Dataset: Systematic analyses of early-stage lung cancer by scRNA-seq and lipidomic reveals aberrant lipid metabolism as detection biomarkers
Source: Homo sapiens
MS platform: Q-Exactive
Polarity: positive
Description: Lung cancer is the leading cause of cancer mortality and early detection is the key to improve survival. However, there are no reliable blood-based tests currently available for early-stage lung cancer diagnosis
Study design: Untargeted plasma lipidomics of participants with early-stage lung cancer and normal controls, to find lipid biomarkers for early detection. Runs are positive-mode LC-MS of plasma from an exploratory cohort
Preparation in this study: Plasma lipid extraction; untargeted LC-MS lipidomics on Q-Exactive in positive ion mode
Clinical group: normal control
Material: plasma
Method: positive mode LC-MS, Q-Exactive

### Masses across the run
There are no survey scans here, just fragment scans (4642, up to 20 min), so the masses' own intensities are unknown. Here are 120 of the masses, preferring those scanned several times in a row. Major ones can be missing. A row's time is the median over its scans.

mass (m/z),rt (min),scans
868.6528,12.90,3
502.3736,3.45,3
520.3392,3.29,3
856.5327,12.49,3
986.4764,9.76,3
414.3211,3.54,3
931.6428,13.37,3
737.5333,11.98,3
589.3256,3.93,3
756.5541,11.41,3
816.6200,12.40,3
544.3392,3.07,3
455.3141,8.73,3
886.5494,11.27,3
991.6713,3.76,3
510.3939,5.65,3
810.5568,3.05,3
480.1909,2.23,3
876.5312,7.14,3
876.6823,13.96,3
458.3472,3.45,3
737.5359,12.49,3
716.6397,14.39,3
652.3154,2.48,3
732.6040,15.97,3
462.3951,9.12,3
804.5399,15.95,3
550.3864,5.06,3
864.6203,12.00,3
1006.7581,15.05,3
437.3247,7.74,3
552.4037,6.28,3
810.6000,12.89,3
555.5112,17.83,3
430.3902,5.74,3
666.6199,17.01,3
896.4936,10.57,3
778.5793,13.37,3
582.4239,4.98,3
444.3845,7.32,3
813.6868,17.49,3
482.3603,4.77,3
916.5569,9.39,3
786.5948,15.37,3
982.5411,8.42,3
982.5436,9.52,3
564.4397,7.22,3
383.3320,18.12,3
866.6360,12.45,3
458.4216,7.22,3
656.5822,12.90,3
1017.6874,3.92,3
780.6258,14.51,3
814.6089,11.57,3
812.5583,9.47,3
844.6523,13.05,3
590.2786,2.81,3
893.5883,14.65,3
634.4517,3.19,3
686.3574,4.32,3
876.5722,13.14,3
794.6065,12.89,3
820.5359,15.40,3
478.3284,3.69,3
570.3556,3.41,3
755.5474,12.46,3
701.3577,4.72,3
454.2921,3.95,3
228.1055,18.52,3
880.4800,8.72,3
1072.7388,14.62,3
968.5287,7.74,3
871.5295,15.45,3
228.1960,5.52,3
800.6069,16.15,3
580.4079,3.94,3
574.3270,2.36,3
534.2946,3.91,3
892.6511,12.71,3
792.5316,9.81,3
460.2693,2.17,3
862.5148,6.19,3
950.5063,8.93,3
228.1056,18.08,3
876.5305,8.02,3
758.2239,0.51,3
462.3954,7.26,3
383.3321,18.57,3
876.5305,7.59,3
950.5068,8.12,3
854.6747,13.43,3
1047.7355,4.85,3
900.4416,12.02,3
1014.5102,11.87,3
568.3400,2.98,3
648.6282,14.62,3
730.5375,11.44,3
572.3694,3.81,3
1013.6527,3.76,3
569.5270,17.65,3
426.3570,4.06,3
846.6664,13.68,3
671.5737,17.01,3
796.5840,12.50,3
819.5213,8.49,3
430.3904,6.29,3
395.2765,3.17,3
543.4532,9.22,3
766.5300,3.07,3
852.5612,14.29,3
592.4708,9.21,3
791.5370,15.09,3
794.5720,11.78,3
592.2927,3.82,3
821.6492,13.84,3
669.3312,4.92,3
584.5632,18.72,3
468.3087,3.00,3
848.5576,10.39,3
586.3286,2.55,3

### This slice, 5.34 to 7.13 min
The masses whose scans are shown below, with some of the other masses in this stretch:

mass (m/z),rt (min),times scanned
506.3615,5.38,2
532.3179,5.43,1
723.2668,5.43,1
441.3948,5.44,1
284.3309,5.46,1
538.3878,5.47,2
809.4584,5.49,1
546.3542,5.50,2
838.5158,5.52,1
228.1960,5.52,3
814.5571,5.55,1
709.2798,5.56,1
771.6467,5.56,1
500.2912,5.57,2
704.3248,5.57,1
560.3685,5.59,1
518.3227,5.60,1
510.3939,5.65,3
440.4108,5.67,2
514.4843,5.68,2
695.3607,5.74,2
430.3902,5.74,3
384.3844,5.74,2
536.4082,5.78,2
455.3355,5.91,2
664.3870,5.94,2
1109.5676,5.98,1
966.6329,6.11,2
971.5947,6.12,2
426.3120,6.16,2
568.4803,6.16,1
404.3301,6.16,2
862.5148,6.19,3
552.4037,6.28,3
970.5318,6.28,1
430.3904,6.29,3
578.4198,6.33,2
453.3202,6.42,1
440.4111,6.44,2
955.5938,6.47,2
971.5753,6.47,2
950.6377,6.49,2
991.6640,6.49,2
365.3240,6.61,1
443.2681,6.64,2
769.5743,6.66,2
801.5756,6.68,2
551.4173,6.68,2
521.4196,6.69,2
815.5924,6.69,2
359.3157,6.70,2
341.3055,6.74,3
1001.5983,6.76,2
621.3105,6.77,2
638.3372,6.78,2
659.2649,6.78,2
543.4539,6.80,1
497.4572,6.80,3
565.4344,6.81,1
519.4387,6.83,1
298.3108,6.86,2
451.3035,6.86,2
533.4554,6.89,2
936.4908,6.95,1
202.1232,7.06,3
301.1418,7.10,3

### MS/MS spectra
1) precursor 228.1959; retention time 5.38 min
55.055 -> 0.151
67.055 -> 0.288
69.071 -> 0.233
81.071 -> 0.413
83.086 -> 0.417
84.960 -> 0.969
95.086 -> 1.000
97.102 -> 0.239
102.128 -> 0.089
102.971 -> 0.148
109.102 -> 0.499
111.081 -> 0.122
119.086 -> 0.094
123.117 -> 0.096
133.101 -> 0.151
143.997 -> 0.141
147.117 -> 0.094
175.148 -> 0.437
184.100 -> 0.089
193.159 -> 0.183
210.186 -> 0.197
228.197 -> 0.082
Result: [M+H]+ of C13H25NO2; a weak lead is 13-aminotridec-8-enoic acid, NCCCCC=CCCCCCCC(=O)O or something close to it. Estimated probability 0.62. Class: Fatty Acyls.
Peaks:
- 228.197: C13H26NO2+ precursor
- 210.186: C13H24NO+
- 193.159: C13H21O+
- 175.148: C13H19+
- 147.117: C11H15+
- 133.101: C10H13+
- 123.117: C9H15+
- 119.086: C9H11+
- 111.081: C7H11O+
- 109.102: C8H13+
- 102.128: C6H16N+
- 97.102: C7H13+
- 95.086: C7H11+
- 83.086: C6H11+
- 81.071: C6H9+
- 69.071: C5H9+
- 67.055: C5H7+
- 55.055: C4H7+

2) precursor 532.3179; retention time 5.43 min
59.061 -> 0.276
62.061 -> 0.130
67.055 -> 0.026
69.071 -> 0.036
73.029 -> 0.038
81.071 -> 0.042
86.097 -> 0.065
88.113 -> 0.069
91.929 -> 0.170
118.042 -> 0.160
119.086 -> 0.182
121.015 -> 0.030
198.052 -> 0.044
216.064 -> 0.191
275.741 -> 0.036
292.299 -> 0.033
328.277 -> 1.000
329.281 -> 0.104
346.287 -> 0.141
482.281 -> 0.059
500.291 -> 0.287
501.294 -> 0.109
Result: By mass alone: 88.113 C5H14N+, 86.097 C5H12N+, 62.061 C2H8NO+, 59.061 C2H7N2+.

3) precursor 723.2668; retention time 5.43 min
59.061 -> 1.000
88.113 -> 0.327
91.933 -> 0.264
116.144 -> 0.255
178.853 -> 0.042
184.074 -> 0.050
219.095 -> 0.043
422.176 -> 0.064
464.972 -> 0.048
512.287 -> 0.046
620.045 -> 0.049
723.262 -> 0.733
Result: By mass alone: 116.144 C7H18N+, 88.113 C5H14N+, 59.061 C2H7N2+.

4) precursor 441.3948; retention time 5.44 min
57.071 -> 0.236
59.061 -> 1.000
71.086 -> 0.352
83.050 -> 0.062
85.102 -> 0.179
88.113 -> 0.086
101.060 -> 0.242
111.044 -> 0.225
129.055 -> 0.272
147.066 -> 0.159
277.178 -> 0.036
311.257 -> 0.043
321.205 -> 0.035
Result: C27H53O4+; most likely C27H52O4 as [M+H]+. No structure assigned. Estimated probability 0.90. Class: Fatty Acyls.
Peaks:
- 311.257: C19H35O3+
- 147.066: C6H11O4+
- 129.055: C6H9O3+
- 111.044: C6H7O2+
- 101.060: C5H9O2+
- 85.102: C6H13+
- 83.050: C5H7O+
- 71.086: C5H11+
- 57.071: C4H9+
Candidates for C27H52O4 [M+H]+, with the chance of each:
- CCCCCCCCCCCCCOC(=O)CCCCC(=O)OCCCCCCCC (in silico), p=14%
- not listed, p=86%

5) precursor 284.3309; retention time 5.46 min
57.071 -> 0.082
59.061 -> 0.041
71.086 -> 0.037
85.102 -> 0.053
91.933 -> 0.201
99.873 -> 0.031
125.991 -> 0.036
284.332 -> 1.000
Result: Composition C19H42N+; not identified further.

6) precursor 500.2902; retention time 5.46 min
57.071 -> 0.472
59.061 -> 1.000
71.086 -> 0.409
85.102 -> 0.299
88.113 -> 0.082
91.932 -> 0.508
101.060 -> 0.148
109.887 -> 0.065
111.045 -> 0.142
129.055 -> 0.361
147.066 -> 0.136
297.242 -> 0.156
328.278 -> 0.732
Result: By mass alone: 88.113 C5H14N+, 85.102 C6H13+, 71.086 C5H11+, 59.061 C2H7N2+, 57.071 C4H9+.

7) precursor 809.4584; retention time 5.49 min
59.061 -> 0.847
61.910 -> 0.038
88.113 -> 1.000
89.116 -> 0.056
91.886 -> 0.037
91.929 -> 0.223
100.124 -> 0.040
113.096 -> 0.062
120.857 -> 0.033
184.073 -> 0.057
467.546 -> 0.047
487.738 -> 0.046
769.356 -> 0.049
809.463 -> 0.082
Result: By mass alone: 88.113 C5H14N+, 59.061 C2H7N2+.

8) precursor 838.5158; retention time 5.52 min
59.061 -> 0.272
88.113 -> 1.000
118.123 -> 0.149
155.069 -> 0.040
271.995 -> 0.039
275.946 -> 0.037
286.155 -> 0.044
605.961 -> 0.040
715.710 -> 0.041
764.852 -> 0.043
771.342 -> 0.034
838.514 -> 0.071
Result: By mass alone: 118.123 C6H16NO+, 88.113 C5H14N+, 59.061 C2H7N2+.

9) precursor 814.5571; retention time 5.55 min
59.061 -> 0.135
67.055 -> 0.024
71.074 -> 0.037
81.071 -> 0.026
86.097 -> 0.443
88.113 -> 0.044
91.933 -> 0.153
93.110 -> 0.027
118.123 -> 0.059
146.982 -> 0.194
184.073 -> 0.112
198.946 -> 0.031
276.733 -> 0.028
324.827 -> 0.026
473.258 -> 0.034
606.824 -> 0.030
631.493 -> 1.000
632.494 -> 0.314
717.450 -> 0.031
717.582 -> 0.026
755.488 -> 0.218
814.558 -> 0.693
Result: Probably PC 34:1;O2, C42H82NO10P, as [M+Na]+. Estimated probability 0.78.
Peaks:
- 814.558: C42H82NNaO10P+ precursor
- 755.488: C39H73NaO10P+
- 146.982: C2H5NaO4P+
- 118.123: C6H16NO+
- 88.113: C5H14N+
- 86.097: C5H12N+

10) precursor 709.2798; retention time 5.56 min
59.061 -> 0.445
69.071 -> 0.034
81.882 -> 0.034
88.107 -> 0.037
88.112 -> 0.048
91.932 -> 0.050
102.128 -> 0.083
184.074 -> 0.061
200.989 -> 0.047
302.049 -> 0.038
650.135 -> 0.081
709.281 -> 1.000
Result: By mass alone: 102.128 C6H16N+, 88.112 C5H14N+, 69.071 C5H9+, 59.061 C2H7N2+.

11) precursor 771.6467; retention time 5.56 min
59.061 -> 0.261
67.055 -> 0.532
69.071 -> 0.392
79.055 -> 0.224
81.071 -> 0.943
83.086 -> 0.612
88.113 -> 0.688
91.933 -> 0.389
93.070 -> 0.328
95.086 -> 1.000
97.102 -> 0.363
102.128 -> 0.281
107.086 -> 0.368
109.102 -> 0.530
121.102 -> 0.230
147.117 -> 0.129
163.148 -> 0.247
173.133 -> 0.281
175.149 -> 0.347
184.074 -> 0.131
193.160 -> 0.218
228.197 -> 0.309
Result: By mass alone: 121.102 C9H13+, 109.102 C8H13+, 107.086 C8H11+, 102.128 C6H16N+, 97.102 C7H13+, 95.086 C7H11+, 93.070 C7H9+, 88.113 C5H14N+, 83.086 C6H11+, 81.071 C6H9+, 79.055 C6H7+, 69.071 C5H9+, 67.055 C5H7+, 59.061 C2H7N2+.

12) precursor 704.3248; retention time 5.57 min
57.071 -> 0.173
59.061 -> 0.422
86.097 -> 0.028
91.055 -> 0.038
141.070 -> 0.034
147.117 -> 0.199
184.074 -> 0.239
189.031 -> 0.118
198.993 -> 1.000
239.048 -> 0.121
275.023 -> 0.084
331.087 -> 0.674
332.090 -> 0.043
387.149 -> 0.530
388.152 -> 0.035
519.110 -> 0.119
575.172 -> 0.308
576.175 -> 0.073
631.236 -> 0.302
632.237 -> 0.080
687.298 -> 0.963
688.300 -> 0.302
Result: Tentative formulas, best first: C38H44F2N5O6+, score 0.84. If C38H44F2N5O6+: assigned product ions: 687.298 C38H41F2N4O6+, 631.236 C34H33F2N4O6+, 575.172 C30H25F2N4O6+, 519.110 C26H17F2N4O6+, 147.117 C11H15+, 59.061 C2H7N2+, 57.071 C4H9+. Mass differences fit NH3 to 687.298.

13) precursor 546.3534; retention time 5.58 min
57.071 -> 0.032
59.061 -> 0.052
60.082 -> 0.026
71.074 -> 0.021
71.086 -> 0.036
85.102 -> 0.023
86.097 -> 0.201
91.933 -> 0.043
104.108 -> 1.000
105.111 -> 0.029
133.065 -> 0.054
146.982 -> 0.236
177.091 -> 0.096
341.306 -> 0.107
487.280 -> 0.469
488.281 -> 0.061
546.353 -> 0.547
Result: C26H54NNaO7P+; most likely C26H54NO7P as [M+Na]+. No structure assigned. Estimated probability 0.97. Class: Glycerophospholipids.
Peaks:
- 546.353: C26H54NNaO7P+ precursor
- 487.280: C23H45NaO7P+
- 341.306: C21H41O3+
- 177.091: C11H13O2+
- 146.982: C2H5NaO4P+
- 133.065: C9H9O+
- 104.108: C5H14NO+
- 86.097: C5H12N+

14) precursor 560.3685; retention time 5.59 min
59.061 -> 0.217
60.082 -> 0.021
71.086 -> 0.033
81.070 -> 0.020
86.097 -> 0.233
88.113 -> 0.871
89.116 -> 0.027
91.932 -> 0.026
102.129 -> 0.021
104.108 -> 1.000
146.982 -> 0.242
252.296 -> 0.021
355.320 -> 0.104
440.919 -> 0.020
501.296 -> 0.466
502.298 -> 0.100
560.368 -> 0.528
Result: Tentatively the lipid LPC 19:0 (C27H56NO7P, [M+Na]+). Estimated probability 0.59.
Peaks:
- 560.368: C27H56NNaO7P+ precursor
- 501.296: C24H47NaO7P+
- 355.320: C22H43O3+
- 146.982: C2H5NaO4P+
- 104.108: C5H14NO+
- 88.113: C5H14N+
- 86.097: C5H12N+

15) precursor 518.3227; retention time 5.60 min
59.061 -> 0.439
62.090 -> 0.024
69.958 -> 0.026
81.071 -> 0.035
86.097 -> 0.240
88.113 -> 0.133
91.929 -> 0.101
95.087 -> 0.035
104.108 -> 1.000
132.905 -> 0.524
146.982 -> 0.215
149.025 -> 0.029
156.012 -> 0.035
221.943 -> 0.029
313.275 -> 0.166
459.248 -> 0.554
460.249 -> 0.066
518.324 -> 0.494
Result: Tentatively the lipid LPC 16:0 (C24H50NO7P, [M+Na]+). Estimated probability 0.70.
Peaks:
- 518.324: C24H50NNaO7P+ precursor
- 459.248: C21H41NaO7P+
- 313.275: C19H37O3+
- 146.982: C2H5NaO4P+
- 104.108: C5H14NO+
- 88.113: C5H14N+
- 86.097: C5H12N+

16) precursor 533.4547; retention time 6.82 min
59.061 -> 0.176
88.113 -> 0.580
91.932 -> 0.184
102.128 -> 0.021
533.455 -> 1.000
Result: Composition C32H62NaO4+; not identified further. Another ion of the same compound would help confirm this.

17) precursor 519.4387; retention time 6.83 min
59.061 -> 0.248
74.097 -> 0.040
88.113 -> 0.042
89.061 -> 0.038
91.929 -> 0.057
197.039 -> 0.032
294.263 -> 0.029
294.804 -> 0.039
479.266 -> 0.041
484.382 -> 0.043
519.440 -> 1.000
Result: Composition C31H60NaO4+; not identified further. Another ion of the same compound would help confirm this.

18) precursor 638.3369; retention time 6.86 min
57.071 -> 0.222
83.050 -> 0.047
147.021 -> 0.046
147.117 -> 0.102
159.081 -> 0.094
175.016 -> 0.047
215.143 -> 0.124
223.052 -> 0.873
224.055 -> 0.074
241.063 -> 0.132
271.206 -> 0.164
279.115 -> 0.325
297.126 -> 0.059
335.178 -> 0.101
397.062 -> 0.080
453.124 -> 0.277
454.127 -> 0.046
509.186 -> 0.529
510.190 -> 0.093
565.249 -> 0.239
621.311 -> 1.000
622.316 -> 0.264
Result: Tentatively CC(C)(C)c1ccc(OP2OCC3(CO2)COP(=O)(Oc2ccc(C(C)(C)C)cc2C(C)(C)C)OC3)c(C(C)(C)C)c1 (C33H50O7P2, [M+NH4]+). Estimated probability 0.55.
Peaks:
- 621.311: C33H51O7P2+
- 565.249: C29H43O7P2+
- 509.186: C25H35O7P2+
- 453.124: C21H27O7P2+
- 397.062: C17H19O7P2+
- 271.206: C19H27O+
- 241.063: C11H14O4P+
- 215.143: C15H19O+
- 175.016: C6H8O4P+
- 159.081: C11H11O+
- 147.117: C11H15+
- 147.021: C5H8O3P+
- 83.050: C5H7O+
- 57.071: C4H9+
Candidates for C33H50O7P2 [M+NH4]+, with the chance of each:
- CC(C)(C)c1ccc(OP2OCC3(CO2)COP(=O)(Oc2ccc(C(C)(C)C)cc2C(C)(C)C)OC3)c(C(C)(C)C)c1, p=55%
- not listed, p=45%

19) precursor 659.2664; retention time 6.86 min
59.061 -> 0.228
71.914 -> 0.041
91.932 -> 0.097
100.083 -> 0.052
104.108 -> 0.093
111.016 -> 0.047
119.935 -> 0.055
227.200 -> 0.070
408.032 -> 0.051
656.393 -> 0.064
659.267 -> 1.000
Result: Appears at about the same time as scan 18, and together they fit one molecule, C33H50O7P2, as [M+NH4]+ there and [M+K]+ here. That would make the ion C33H50KO7P2+.

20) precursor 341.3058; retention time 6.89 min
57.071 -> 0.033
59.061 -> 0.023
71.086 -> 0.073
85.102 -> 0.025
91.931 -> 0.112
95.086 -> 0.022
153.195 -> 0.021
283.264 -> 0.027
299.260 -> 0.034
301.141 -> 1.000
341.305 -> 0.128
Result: Composition C21H41O3+; not identified further. Possibly formed in the source. Much of the strong signal is not assigned to this ion.

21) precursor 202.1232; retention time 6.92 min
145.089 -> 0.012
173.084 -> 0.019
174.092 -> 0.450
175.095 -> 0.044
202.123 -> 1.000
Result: Tentatively 6-ethoxy-2,4-dimethylquinoline, CCOc1ccc2nc(C)cc(C)c2c1 (C13H15NO, [M+H]+). Estimated probability 0.67.
Peaks:
- 202.123: C13H16NO+ precursor
- 174.092: C11H12NO+
Candidates for C13H15NO [M+H]+, with the chance of each:
- 6-ethoxy-2,4-dimethylquinoline, CCOc1ccc2nc(C)cc(C)c2c1, p=67%
- not listed, p=33%

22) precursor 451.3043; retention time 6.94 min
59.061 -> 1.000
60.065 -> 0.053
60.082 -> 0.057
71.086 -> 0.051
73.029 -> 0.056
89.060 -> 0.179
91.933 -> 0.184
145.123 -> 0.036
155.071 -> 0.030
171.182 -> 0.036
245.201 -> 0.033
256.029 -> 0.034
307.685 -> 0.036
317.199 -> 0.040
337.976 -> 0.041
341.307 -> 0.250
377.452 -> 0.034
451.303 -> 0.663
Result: Best ion formula, uncertain: C24H44NaO6+. This scan alone may not settle the call. Much of the strong signal is not assigned to this ion.

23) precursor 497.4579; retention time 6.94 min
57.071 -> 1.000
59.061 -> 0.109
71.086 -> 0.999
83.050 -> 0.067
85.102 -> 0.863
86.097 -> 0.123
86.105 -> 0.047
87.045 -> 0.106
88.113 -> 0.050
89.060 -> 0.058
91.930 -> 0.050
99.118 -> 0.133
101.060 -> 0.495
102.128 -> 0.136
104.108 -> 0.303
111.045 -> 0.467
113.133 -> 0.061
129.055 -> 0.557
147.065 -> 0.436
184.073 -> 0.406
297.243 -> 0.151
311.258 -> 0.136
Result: By mass alone: 113.133 C8H17+, 104.108 C5H14NO+, 102.128 C6H16N+, 99.118 C7H15+, 89.060 C4H9O2+, 87.045 C4H7O2+, 86.097 C5H12N+, 85.102 C6H13+, 71.086 C5H11+, 59.061 C2H7N2+, 57.071 C4H9+. Often a marker: 104.108 (choline); isomers are possible.

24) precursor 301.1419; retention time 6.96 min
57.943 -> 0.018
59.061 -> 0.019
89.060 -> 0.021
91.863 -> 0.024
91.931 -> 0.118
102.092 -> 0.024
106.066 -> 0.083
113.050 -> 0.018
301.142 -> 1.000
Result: By mass alone: 106.066 C7H8N+, 89.060 C4H9O2+, 59.061 C2H7N2+. Often a marker: 89.060 (polyethylene glycol unit); isomers are possible.

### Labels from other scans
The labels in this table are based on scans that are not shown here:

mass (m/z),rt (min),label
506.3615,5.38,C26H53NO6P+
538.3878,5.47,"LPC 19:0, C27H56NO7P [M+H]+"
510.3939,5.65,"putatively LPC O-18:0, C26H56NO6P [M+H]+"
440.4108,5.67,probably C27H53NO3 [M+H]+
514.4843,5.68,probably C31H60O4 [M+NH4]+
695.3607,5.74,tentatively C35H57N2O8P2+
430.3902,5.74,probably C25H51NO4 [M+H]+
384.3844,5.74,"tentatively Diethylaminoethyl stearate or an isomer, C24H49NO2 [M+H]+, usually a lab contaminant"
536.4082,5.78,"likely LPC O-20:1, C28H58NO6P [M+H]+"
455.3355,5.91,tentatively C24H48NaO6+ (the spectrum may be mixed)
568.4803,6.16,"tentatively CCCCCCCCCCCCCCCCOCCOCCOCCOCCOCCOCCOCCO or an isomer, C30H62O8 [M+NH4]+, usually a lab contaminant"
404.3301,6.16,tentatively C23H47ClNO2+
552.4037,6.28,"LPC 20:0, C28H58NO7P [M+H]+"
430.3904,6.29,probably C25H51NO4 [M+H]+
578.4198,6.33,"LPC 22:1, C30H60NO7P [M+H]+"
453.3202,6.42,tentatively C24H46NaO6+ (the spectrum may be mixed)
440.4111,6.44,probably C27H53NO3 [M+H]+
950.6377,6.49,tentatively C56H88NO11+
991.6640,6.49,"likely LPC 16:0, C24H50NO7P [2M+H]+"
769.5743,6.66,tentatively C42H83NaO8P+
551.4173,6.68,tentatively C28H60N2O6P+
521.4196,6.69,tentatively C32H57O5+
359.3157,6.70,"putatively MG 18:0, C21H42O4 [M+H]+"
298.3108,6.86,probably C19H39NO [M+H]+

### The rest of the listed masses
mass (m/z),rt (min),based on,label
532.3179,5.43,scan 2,unassigned
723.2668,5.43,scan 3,unassigned
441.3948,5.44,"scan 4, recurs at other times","probably C27H52O4 [M+H]+ (perhaps background, or a peak's tail)"
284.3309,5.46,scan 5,probably C19H42N+
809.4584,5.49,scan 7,unassigned
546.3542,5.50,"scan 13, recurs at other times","probably C26H54NO7P [M+Na]+ (perhaps background, or a peak's tail)"
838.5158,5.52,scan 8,unassigned
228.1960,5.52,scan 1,"tentatively 13-aminotridec-8-enoic acid or an isomer, C13H25NO2 [M+H]+"
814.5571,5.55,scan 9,"likely PC 34:1;O2, C42H82NO10P [M+Na]+"
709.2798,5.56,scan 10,unassigned
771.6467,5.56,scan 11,unassigned
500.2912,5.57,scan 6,unassigned
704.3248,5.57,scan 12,unassigned
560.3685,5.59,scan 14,"tentatively LPC 19:0, C27H56NO7P [M+Na]+"
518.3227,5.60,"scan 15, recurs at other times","tentatively LPC 16:0, C24H50NO7P [M+Na]+ (perhaps background, or a peak's tail)"
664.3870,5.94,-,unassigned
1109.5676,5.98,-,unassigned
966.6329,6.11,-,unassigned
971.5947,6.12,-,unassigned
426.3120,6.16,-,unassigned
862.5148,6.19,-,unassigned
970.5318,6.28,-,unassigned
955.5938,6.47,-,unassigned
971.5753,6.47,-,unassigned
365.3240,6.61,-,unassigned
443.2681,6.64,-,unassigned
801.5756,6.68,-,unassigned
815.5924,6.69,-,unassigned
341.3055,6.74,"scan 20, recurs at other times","probably C21H41O3+ (the spectrum may be mixed) (perhaps background, or a peak's tail)"
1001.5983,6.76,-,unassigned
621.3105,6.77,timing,"probably [M+H]+ of the molecule that gives 638.3372 (C33H50O7P2), usually a lab contaminant"
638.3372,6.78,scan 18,"tentatively CC(C)(C)c1ccc(OP2OCC3(CO2)COP(=O)(Oc2ccc(C(C)(C)C)cc2C(C)(C)C)OC3)c(C(C)(C)C)c1, C33H50O7P2 [M+NH4]+, usually a lab contaminant"
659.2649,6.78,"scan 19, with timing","probably [M+K]+ of the molecule that gives 638.3372 (C33H50O7P2), usually a lab contaminant"
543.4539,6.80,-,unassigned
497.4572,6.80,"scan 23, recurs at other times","unassigned (perhaps background, or a peak's tail)"
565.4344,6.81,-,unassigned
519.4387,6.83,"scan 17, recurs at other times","probably C31H60NaO4+ (perhaps background, or a peak's tail)"
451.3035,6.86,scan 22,tentatively C24H44NaO6+ (the spectrum may be mixed)
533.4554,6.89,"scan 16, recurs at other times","probably C32H62NaO4+ (perhaps background, or a peak's tail)"
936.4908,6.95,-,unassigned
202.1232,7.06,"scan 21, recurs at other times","tentatively 6-ethoxy-2,4-dimethylquinoline, C13H15NO [M+H]+ (perhaps background, or a peak's tail)"
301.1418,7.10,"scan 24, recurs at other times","unassigned (perhaps background, or a peak's tail)"

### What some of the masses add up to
- At 6.78 min, 3 masses probably come from one molecule, tentatively CC(C)(C)c1ccc(OP2OCC3(CO2)COP(=O)(Oc2ccc(C(C)(C)C)cc2C(C)(C)C)OC3)c(C(C)(C)C)c1 (C33H50O7P2), usually a lab contaminant: 638.3372 [M+NH4]+, 621.3105 [M+H]+ and 659.2649 [M+K]+.